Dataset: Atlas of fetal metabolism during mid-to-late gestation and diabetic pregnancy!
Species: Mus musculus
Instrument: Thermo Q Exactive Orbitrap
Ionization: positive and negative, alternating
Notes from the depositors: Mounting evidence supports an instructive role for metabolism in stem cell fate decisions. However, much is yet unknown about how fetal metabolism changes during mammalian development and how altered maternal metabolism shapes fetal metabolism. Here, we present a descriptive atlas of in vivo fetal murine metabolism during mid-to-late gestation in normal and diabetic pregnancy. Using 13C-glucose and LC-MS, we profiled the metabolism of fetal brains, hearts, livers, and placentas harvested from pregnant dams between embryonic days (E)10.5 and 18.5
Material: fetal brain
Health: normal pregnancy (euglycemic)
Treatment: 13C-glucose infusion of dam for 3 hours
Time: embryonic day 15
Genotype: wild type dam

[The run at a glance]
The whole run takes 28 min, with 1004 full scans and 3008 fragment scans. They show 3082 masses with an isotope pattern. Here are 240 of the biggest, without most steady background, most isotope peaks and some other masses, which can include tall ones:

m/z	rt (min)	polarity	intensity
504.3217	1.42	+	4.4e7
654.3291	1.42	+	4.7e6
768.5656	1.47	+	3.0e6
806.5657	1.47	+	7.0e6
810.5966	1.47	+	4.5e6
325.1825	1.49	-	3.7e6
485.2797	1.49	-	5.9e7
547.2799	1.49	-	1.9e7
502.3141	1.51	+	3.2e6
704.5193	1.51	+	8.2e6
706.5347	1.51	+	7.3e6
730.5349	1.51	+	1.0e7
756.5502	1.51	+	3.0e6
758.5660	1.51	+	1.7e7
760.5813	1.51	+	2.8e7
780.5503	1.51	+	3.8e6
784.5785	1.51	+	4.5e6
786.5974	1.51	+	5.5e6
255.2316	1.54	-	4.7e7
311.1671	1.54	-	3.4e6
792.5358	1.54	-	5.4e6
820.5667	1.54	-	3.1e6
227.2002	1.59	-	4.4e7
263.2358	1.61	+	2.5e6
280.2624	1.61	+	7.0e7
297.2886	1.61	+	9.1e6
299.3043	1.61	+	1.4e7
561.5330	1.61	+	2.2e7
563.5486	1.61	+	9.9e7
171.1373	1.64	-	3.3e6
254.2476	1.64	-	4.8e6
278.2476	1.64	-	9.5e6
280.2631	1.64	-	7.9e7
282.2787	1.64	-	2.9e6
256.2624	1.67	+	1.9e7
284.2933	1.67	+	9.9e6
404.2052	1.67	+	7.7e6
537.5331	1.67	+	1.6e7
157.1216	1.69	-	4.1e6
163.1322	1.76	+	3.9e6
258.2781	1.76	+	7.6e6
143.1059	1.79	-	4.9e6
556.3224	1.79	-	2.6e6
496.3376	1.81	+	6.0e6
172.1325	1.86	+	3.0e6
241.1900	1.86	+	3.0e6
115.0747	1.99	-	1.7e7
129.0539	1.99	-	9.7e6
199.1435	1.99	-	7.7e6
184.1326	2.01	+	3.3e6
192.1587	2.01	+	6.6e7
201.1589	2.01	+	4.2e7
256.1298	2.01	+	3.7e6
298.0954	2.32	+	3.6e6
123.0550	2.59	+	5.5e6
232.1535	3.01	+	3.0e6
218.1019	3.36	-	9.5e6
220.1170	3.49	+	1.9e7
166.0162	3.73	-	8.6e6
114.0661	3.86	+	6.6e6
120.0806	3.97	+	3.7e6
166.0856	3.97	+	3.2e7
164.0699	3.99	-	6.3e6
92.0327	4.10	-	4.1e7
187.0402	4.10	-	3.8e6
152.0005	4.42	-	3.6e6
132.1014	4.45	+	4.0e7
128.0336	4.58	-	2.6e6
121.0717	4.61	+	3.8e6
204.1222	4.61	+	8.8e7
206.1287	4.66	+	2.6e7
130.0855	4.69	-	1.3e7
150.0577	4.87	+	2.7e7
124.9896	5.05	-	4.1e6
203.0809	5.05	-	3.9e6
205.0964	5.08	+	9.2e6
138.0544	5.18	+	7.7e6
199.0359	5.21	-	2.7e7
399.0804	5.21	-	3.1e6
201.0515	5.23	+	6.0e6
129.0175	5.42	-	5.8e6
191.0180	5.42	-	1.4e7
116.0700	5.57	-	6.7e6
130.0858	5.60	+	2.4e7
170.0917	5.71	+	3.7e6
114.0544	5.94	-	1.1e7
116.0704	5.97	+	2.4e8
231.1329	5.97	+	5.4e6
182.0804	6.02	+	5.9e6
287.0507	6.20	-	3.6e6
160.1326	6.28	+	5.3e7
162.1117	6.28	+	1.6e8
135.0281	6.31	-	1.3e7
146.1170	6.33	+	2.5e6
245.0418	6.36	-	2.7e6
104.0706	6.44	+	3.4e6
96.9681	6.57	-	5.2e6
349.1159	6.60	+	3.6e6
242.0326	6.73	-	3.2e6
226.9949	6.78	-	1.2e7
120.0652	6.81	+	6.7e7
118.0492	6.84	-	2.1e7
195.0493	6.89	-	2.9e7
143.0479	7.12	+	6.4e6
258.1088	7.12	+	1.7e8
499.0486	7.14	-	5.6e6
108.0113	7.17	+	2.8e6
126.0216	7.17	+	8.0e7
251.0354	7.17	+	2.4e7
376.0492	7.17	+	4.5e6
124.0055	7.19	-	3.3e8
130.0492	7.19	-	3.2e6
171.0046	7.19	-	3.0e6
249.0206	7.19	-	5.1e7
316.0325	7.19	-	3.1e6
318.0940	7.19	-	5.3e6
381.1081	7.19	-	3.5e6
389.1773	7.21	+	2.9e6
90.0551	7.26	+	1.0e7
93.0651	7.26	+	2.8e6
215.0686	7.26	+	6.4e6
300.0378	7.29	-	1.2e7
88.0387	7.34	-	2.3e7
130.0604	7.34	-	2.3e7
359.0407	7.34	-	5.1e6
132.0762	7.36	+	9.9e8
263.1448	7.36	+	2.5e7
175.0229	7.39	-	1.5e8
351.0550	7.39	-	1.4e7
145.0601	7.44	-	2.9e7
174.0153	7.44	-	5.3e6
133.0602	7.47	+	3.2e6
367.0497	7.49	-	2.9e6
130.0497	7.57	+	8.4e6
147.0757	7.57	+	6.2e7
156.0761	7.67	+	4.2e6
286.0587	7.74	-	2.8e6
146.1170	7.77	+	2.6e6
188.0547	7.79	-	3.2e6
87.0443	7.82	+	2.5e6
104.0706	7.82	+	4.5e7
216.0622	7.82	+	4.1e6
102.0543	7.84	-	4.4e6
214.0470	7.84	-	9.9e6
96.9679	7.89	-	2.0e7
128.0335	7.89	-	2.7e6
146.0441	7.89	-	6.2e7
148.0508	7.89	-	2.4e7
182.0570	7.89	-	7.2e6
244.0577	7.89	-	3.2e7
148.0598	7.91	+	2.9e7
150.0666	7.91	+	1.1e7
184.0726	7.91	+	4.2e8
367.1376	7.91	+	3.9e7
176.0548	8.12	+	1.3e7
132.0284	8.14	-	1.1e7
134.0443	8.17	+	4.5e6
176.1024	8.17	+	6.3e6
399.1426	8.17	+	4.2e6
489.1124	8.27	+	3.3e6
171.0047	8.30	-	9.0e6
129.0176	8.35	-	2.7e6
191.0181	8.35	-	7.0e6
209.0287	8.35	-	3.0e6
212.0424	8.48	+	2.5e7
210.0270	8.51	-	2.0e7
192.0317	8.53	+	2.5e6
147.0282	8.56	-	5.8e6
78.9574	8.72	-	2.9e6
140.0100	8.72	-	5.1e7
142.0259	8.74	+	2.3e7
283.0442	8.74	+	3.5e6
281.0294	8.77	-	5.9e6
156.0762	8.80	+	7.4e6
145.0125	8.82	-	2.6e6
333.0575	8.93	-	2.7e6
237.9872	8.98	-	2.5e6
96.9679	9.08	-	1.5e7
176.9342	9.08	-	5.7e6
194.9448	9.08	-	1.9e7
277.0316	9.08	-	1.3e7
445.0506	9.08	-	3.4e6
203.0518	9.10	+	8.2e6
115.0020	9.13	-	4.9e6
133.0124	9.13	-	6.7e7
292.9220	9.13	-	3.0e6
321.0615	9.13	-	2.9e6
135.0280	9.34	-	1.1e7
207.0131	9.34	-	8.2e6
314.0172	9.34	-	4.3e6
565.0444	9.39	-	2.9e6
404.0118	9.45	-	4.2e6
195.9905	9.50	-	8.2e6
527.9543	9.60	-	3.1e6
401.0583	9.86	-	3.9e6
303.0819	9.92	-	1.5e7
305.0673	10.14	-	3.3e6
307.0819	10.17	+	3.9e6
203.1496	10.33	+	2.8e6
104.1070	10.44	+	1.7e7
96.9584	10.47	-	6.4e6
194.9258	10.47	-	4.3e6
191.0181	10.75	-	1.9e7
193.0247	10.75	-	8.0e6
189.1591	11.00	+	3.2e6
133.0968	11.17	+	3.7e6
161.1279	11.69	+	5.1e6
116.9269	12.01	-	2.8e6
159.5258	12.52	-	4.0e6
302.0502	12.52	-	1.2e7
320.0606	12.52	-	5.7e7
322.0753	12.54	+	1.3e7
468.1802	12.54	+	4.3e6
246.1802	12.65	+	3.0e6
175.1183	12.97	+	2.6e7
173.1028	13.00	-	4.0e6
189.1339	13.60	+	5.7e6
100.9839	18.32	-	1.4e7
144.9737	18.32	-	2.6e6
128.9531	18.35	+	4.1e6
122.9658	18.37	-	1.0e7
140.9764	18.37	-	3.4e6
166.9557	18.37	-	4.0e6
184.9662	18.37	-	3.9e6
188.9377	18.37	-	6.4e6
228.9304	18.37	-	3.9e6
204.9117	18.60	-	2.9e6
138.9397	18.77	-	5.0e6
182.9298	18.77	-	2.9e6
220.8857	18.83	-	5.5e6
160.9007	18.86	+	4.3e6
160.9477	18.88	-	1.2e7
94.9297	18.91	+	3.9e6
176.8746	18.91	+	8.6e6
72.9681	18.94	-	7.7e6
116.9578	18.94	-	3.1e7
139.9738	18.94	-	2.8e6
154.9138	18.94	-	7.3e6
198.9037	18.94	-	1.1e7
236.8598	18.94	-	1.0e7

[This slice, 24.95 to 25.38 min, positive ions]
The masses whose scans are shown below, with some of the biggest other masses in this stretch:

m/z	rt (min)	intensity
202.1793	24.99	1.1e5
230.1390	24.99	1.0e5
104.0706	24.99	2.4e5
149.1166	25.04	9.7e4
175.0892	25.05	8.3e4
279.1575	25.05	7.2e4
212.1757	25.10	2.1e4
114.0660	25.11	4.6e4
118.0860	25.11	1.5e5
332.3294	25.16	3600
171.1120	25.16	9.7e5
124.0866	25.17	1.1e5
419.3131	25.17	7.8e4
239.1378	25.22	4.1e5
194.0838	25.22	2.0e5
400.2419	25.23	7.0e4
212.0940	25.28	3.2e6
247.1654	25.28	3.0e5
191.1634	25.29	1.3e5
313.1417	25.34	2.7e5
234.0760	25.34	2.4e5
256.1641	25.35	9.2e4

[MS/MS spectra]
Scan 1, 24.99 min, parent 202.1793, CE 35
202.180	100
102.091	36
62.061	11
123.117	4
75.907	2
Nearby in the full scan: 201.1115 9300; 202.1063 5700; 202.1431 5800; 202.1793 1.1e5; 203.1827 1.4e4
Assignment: [M+H]+ of C11H23NO2, probably 4-Hydroxy-1-(2-hydroxyethyl)-2,2,6,6-tetramethylpiperidine, CC1(C)CC(O)CC(C)(C)N1CCO. Estimated probability 0.78. Class: Piperidines.
Candidates for C11H23NO2 [M+H]+, with the chance of each: 4-Hydroxy-1-(2-hydroxyethyl)-2,2,6,6-tetramethylpiperidine, CC1(C)CC(O)CC(C)(C)N1CCO 78%; 1-(2-hydroxyethyl)-2,2,5,6-tetramethylpiperidin-4-ol, CC1C(O)CC(C)(C)N(CCO)C1C 4%; 1-(2-hydroxyethyl)-2,2,5,5-tetramethylpiperidin-4-ol, CC1(C)CN(CCO)C(C)(C)CC1O 4%; none of these 14%
Assigned peaks: 62.061 = C2H8NO+ (loss of C9H16O); 102.091 = C5H12NO+ (loss of C6H12O); 123.117 = C9H15+; 202.180 = C11H24NO2+ precursor

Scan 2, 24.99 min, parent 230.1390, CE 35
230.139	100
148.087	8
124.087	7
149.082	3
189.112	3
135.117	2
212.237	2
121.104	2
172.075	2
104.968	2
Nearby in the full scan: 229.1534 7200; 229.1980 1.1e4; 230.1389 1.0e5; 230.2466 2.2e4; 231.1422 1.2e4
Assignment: The ion is C12H16N5+. Estimated probability 0.99. Class: Diazines.
Assigned peaks: 124.087 = C6H10N3+ (loss of C6H6N2); 148.087 = C8H10N3+ (loss of C4H6N2); 149.082 = C7H9N4+ (loss of C5H7N); 172.075 = C9H8N4+•; 189.112 = C10H13N4+ (loss of C2H3N); 230.139 = C12H16N5+ precursor

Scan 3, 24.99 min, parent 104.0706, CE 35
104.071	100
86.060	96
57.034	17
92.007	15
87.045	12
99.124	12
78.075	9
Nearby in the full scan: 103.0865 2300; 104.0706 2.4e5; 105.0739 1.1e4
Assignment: The ion is C4H10NO2+. Estimated probability 0.95.
Candidates for C4H9NO2 [M+H]+, with the chance of each: HBA, CC(O)CC(N)=O 6%; amino(oxetan-3-yl)methanol, NC(O)C1COC1 4%; 3-amino-2-hydroxybutanal, CC(N)C(O)C=O 4%; none of these 86%
Assigned peaks: 57.034 = C3H5O+ (loss of CH5NO); 86.060 = C4H8NO+ (loss of H2O); 87.045 = C4H7O2+ (loss of NH3); 104.071 = C4H10NO2+ precursor

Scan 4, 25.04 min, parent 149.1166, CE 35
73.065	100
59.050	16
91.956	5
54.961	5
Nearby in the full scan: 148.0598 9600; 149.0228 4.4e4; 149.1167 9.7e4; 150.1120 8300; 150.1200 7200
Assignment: The ion is C7H17O3+. Estimated probability 0.99.
Candidates for C7H16O3 [M+H]+, with the chance of each: 1-(1-methoxypropan-2-yloxy)propan-2-ol, COCC(C)OCC(C)O 22%; CC(CO)OCC(C)(C)O (in silico) 3%; none of these 75%
Assigned peaks: 59.050 = C3H7O+ (loss of C4H10O2); 73.065 = C4H9O+ (loss of C3H8O2)

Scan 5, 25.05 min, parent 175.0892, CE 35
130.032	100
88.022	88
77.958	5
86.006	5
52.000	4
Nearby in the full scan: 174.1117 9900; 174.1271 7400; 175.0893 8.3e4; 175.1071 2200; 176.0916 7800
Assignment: [M+H]+ of C7H14N2OS; best candidate, uncertain: N,N-dimethylmorpholine-4-carbothioamide, CN(C)C(=S)N1CCOCC1. Estimated probability 0.59.
Candidates for C7H14N2OS [M+H]+, with the chance of each: N,N-dimethylmorpholine-4-carbothioamide, CN(C)C(=S)N1CCOCC1 59%; none of these 41%
Assigned peaks: 86.006 = C3H4NS+ (loss of C4H11NO); 88.022 = C3H6NS+ (loss of C4H9NO); 130.032 = C5H8NOS+ (loss of C2H7N)

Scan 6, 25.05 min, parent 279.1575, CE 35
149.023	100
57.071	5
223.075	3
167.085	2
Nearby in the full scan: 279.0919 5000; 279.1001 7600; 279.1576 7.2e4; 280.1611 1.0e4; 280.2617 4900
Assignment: Likely formula C16H22O4 ([M+H]+, ion C16H23O4+). Estimated probability 0.77.
Assigned peaks: 57.071 = C4H9+; 149.023 = C8H5O3+ (loss of C8H18O)

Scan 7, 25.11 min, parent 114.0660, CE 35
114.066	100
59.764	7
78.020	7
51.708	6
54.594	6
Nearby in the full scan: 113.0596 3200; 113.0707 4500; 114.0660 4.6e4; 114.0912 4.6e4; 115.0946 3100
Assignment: Best ion formula, uncertain: C4H8N3O+. This scan alone may not settle the call. The spectrum may be mixed.

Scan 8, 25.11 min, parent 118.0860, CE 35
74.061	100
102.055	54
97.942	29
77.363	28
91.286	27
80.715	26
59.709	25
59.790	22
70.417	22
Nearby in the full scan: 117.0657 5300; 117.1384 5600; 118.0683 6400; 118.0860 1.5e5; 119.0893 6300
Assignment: The ion is C5H12NO2+. Much of the strong signal is not assigned to this ion.

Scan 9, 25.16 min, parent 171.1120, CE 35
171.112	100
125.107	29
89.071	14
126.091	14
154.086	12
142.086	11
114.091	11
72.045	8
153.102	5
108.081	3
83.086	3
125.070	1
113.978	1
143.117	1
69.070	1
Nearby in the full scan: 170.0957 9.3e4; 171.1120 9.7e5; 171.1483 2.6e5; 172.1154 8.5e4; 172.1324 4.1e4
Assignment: The ion is C8H15N2O2+. Estimated probability 0.99.
Candidates for C8H14N2O2 [M+H]+, with the chance of each: 1,5-diazecane-2,6-dione, O=C1CCCCNC(=O)CCN1 10%; none of these 90%
Assigned peaks: 72.045 = C3H6NO+ (loss of C5H9NO); 83.086 = C6H11+ (loss of C2H4N2O2); 89.071 = C3H9N2O+ (loss of C5H6O); 108.081 = C7H10N+ (loss of CH5NO2); 114.091 = C6H12NO+ (loss of C2H3NO); 125.107 = C7H13N2+ (loss of CH2O2); 126.091 = C7H12NO+ (loss of CH3NO); 142.086 = C7H12NO2+ (loss of CH3N); 153.102 = C8H13N2O+ (loss of H2O); 154.086 = C8H12NO2+ (loss of NH3); 171.112 = C8H15N2O2+ precursor

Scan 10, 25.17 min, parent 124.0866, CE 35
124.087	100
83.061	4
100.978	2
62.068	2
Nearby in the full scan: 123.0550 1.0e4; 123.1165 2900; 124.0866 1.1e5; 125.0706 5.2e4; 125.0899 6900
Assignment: Best ion formula, uncertain: C6H10N3+. Estimated probability 0.90.
Assigned peaks: 83.061 = C4H7N2+ (loss of C2H3N); 124.087 = C6H10N3+ precursor

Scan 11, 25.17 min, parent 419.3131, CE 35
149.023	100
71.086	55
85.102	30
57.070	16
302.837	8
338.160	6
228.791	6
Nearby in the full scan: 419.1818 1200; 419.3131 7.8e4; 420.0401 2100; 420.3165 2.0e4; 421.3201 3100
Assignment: Ranked ion formulas (unconfirmed): C26H43O4+, score 0.89. Under C26H43O4+: fragments: 149.023 C8H5O3+, 85.102 C6H13+, 71.086 C5H11+, 57.070 C4H9+. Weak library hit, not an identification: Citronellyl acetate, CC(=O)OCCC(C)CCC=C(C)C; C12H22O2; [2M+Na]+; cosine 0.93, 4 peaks.

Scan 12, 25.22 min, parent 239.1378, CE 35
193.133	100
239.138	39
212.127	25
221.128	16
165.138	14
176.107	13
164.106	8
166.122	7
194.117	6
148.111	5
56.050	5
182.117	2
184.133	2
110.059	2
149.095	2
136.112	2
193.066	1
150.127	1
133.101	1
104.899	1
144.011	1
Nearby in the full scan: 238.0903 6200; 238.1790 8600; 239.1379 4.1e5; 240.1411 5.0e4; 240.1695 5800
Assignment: The ion is C12H19N2O3+. Estimated probability 0.98.
Candidates for C12H18N2O3 [M+H]+, with the chance of each: O=C(O)C1C2CNCC(C2)C2CCCC(=O)N21 4%; 2-amino-6-(2-formyl-5-methylpyrrol-1-yl)hexanoic acid, Cc1ccc(C=O)n1CCCCC(N)C(=O)O (in silico) 4%; O=C(O)C1CC2(CN1)CC1(CCCC1)NC2=O 3%; none of these 89%
Assigned peaks: 56.050 = C3H6N+ (loss of C9H13NO3); 148.111 = C10H14N+ (loss of C2H5NO3); 164.106 = C10H14NO+ (loss of C2H5NO2); 165.138 = C10H17N2+ (loss of C2H2O3); 166.122 = C10H16NO+ (loss of C2H3NO2); 176.107 = C11H14NO+ (loss of CH5NO2); 193.133 = C11H17N2O+ (loss of CH2O2); 194.117 = C11H16NO2+ (loss of CH3NO); 212.127 = C11H18NO3+ (loss of HCN); 221.128 = C12H17N2O2+ (loss of H2O); 239.138 = C12H19N2O3+ precursor

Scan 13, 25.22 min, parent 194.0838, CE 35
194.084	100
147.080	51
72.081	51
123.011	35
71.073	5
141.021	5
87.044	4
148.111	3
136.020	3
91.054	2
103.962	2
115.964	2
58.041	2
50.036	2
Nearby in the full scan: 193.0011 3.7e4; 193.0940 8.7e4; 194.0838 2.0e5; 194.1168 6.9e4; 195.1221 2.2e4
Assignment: Likely formula C7H17NO4S ([M+H-H2O]+, ion C7H16NO3S+). This scan alone may not settle the call. Estimated probability 0.71.
Candidates for C7H17NO4S [M+H-H2O]+, with the chance of each: 3-[2-hydroxypropyl(methyl)amino]propane-1-sulfonic acid, CC(O)CN(C)CCCS(=O)(=O)O 32%; none of these 68%
Assigned peaks: 72.081 = C4H10N+ (loss of C3H6O3S); 87.044 = C4H7O2+ (loss of C3H9NOS); 91.054 = C7H7+; 123.011 = C3H7O3S+ (loss of C4H9N); 194.084 = C7H16NO3S+ precursor

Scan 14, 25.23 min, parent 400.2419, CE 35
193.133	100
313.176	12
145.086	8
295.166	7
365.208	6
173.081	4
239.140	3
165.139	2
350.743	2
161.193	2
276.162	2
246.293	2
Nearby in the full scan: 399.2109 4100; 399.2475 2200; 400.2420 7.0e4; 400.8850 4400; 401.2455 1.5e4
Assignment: Ranked ion formulas (unconfirmed): C19H34N3O6+, score 0.73. Top candidate: [M+H]+ of C19H33N3O6. Under C19H34N3O6+: fragment formulas: 365.208 C19H29N2O5+, 313.176 C15H25N2O5+, 295.166 C15H23N2O4+, 193.133 C11H17N2O+, 173.081 C8H13O4+, 145.086 C7H13O3+.

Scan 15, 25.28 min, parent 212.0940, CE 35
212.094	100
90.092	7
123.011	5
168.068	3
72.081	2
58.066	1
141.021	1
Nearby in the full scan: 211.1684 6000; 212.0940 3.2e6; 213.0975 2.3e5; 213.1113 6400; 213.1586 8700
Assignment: The ion is C7H18NO4S+. Estimated probability 1.00. Class: Organic sulfonic acids and derivatives.
Assigned peaks: 58.066 = C3H8N+ (loss of C4H10O4S); 72.081 = C4H10N+ (loss of C3H8O4S); 90.092 = C4H12NO+ (loss of C3H6O3S); 123.011 = C3H7O3S+ (loss of C4H11NO); 141.021 = C3H9O4S+ (loss of C4H9N); 168.068 = C5H14NO3S+ (loss of C2H4O); 212.094 = C7H18NO4S+ precursor

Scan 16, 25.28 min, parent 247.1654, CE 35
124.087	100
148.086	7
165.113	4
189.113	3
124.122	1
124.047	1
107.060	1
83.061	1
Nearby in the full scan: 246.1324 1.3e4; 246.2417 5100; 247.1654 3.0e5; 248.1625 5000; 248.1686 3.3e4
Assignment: Best ion formula, uncertain: C12H19N6+. Estimated probability 0.74.
Assigned peaks: 124.087 = C6H10N3+ (loss of C6H9N3); 148.086 = C8H10N3+ (loss of C4H9N3); 165.113 = C8H13N4+ (loss of C4H6N2)

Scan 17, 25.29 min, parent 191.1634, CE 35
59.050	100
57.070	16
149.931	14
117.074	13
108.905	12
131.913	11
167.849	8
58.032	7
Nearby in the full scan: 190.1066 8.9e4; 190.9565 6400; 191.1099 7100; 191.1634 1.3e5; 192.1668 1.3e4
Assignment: Likely formula C10H22O3 ([M+H]+, ion C10H23O3+). Estimated probability 0.97. Class: Organooxygen compounds.
Candidates for C10H22O3 [M+H]+, with the chance of each: 1-(1-butoxypropan-2-yloxy)propan-2-ol, CCCCOCC(C)OCC(C)O 19%; 2-(2-butoxypropoxy)propan-1-ol, CCCCOC(C)COC(C)CO 3%; none of these 78%
Assigned peaks: 57.070 = C4H9+ (loss of C6H14O3); 59.050 = C3H7O+ (loss of C7H16O2)

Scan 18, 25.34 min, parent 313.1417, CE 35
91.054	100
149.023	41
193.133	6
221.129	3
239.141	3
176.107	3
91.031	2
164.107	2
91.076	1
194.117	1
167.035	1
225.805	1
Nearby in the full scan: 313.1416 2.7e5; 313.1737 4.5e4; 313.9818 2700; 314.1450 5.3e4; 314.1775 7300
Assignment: [M+H]+ of C19H20O4; probably Benzyl butyl phthalate, CCCCOC(=O)c1ccccc1C(=O)OCc1ccccc1 or a near isomer. Estimated probability 0.86. Class: Benzene and substituted derivatives.
Assigned peaks: 91.054 = C7H7+; 149.023 = C8H5O3+ (loss of C11H16O)

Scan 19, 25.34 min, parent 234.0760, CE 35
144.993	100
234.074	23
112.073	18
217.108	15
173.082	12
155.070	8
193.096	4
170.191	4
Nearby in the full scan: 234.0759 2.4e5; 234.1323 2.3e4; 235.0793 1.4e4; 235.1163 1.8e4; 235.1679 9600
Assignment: [M+Na]+ of C7H17NO4S; best candidate, uncertain: C[N+](C)(CCO)CCCS(=O)(=O)[O-]. Estimated probability 0.59.
Candidates for C7H17NO4S [M+Na]+, with the chance of each: C[N+](C)(CCO)CCCS(=O)(=O)[O-] 59%; none of these 41%
Assigned peaks: 112.073 = C4H11NNaO+ (loss of C3H6O3S); 144.993 = C3H6NaO3S+ (loss of C4H11NO)

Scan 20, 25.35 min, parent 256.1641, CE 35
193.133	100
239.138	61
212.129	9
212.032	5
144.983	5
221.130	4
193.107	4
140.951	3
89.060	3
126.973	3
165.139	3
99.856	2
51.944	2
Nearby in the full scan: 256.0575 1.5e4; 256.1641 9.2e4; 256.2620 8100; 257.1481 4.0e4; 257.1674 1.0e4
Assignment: Likely formula C12H18N2O3 ([M+NH4]+, ion C12H22N3O3+). Estimated probability 0.94.
Assigned peaks: 193.133 = C11H17N2O+ (loss of CH5NO2); 212.129 = C11H18NO3+ (loss of CH4N2); 221.130 = C12H17N2O2+ (loss of H2O + NH3); 239.138 = C12H19N2O3+ (loss of NH3)

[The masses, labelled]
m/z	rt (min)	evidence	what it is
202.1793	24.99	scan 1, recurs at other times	likely 4-Hydroxy-1-(2-hydroxyethyl)-2,2,6,6-tetramethylpiperidine, C11H23NO2 [M+H]+, usually a lab contaminant (perhaps background, or a peak's tail)
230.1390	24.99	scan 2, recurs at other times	C12H16N5+ (perhaps background, or a peak's tail)
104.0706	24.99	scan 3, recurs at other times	C4H10NO2+ (perhaps background, or a peak's tail)
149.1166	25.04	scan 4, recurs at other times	C7H17O3+ (perhaps background, or a peak's tail)
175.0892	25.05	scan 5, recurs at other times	tentatively N,N-dimethylmorpholine-4-carbothioamide, C7H14N2OS [M+H]+ (perhaps background, or a peak's tail)
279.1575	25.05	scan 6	probably C16H22O4 [M+H]+
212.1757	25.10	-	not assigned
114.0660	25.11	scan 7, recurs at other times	tentatively C4H8N3O+ (the spectrum may be mixed) (perhaps background, or a peak's tail)
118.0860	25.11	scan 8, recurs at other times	probably C5H12NO2+ (the spectrum may be mixed) (perhaps background, or a peak's tail)
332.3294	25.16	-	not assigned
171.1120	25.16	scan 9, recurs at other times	C8H15N2O2+ (perhaps background, or a peak's tail)
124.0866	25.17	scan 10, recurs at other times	tentatively C6H10N3+ (perhaps background, or a peak's tail)
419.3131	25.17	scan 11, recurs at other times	not assigned (perhaps background, or a peak's tail)
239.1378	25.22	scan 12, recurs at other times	C12H19N2O3+ (perhaps background, or a peak's tail)
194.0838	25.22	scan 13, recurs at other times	probably C7H17NO4S [M+H-H2O]+ (perhaps background, or a peak's tail)
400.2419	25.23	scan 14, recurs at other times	not assigned (perhaps background, or a peak's tail)
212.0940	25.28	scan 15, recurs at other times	C7H18NO4S+ (perhaps background, or a peak's tail)
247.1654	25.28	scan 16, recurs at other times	tentatively C12H19N6+ (perhaps background, or a peak's tail)
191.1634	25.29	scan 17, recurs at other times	probably C10H22O3 [M+H]+ (perhaps background, or a peak's tail)
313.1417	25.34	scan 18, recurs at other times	likely Benzyl butyl phthalate or an isomer, C19H20O4 [M+H]+, usually a lab contaminant (perhaps background, or a peak's tail)
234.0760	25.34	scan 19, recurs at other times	tentatively C[N+](C)(CCO)CCCS(=O)(=O)[O-], C7H17NO4S [M+Na]+, usually a lab contaminant (perhaps background, or a peak's tail)
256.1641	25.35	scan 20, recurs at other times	probably C12H18N2O3 [M+NH4]+ (perhaps background, or a peak's tail)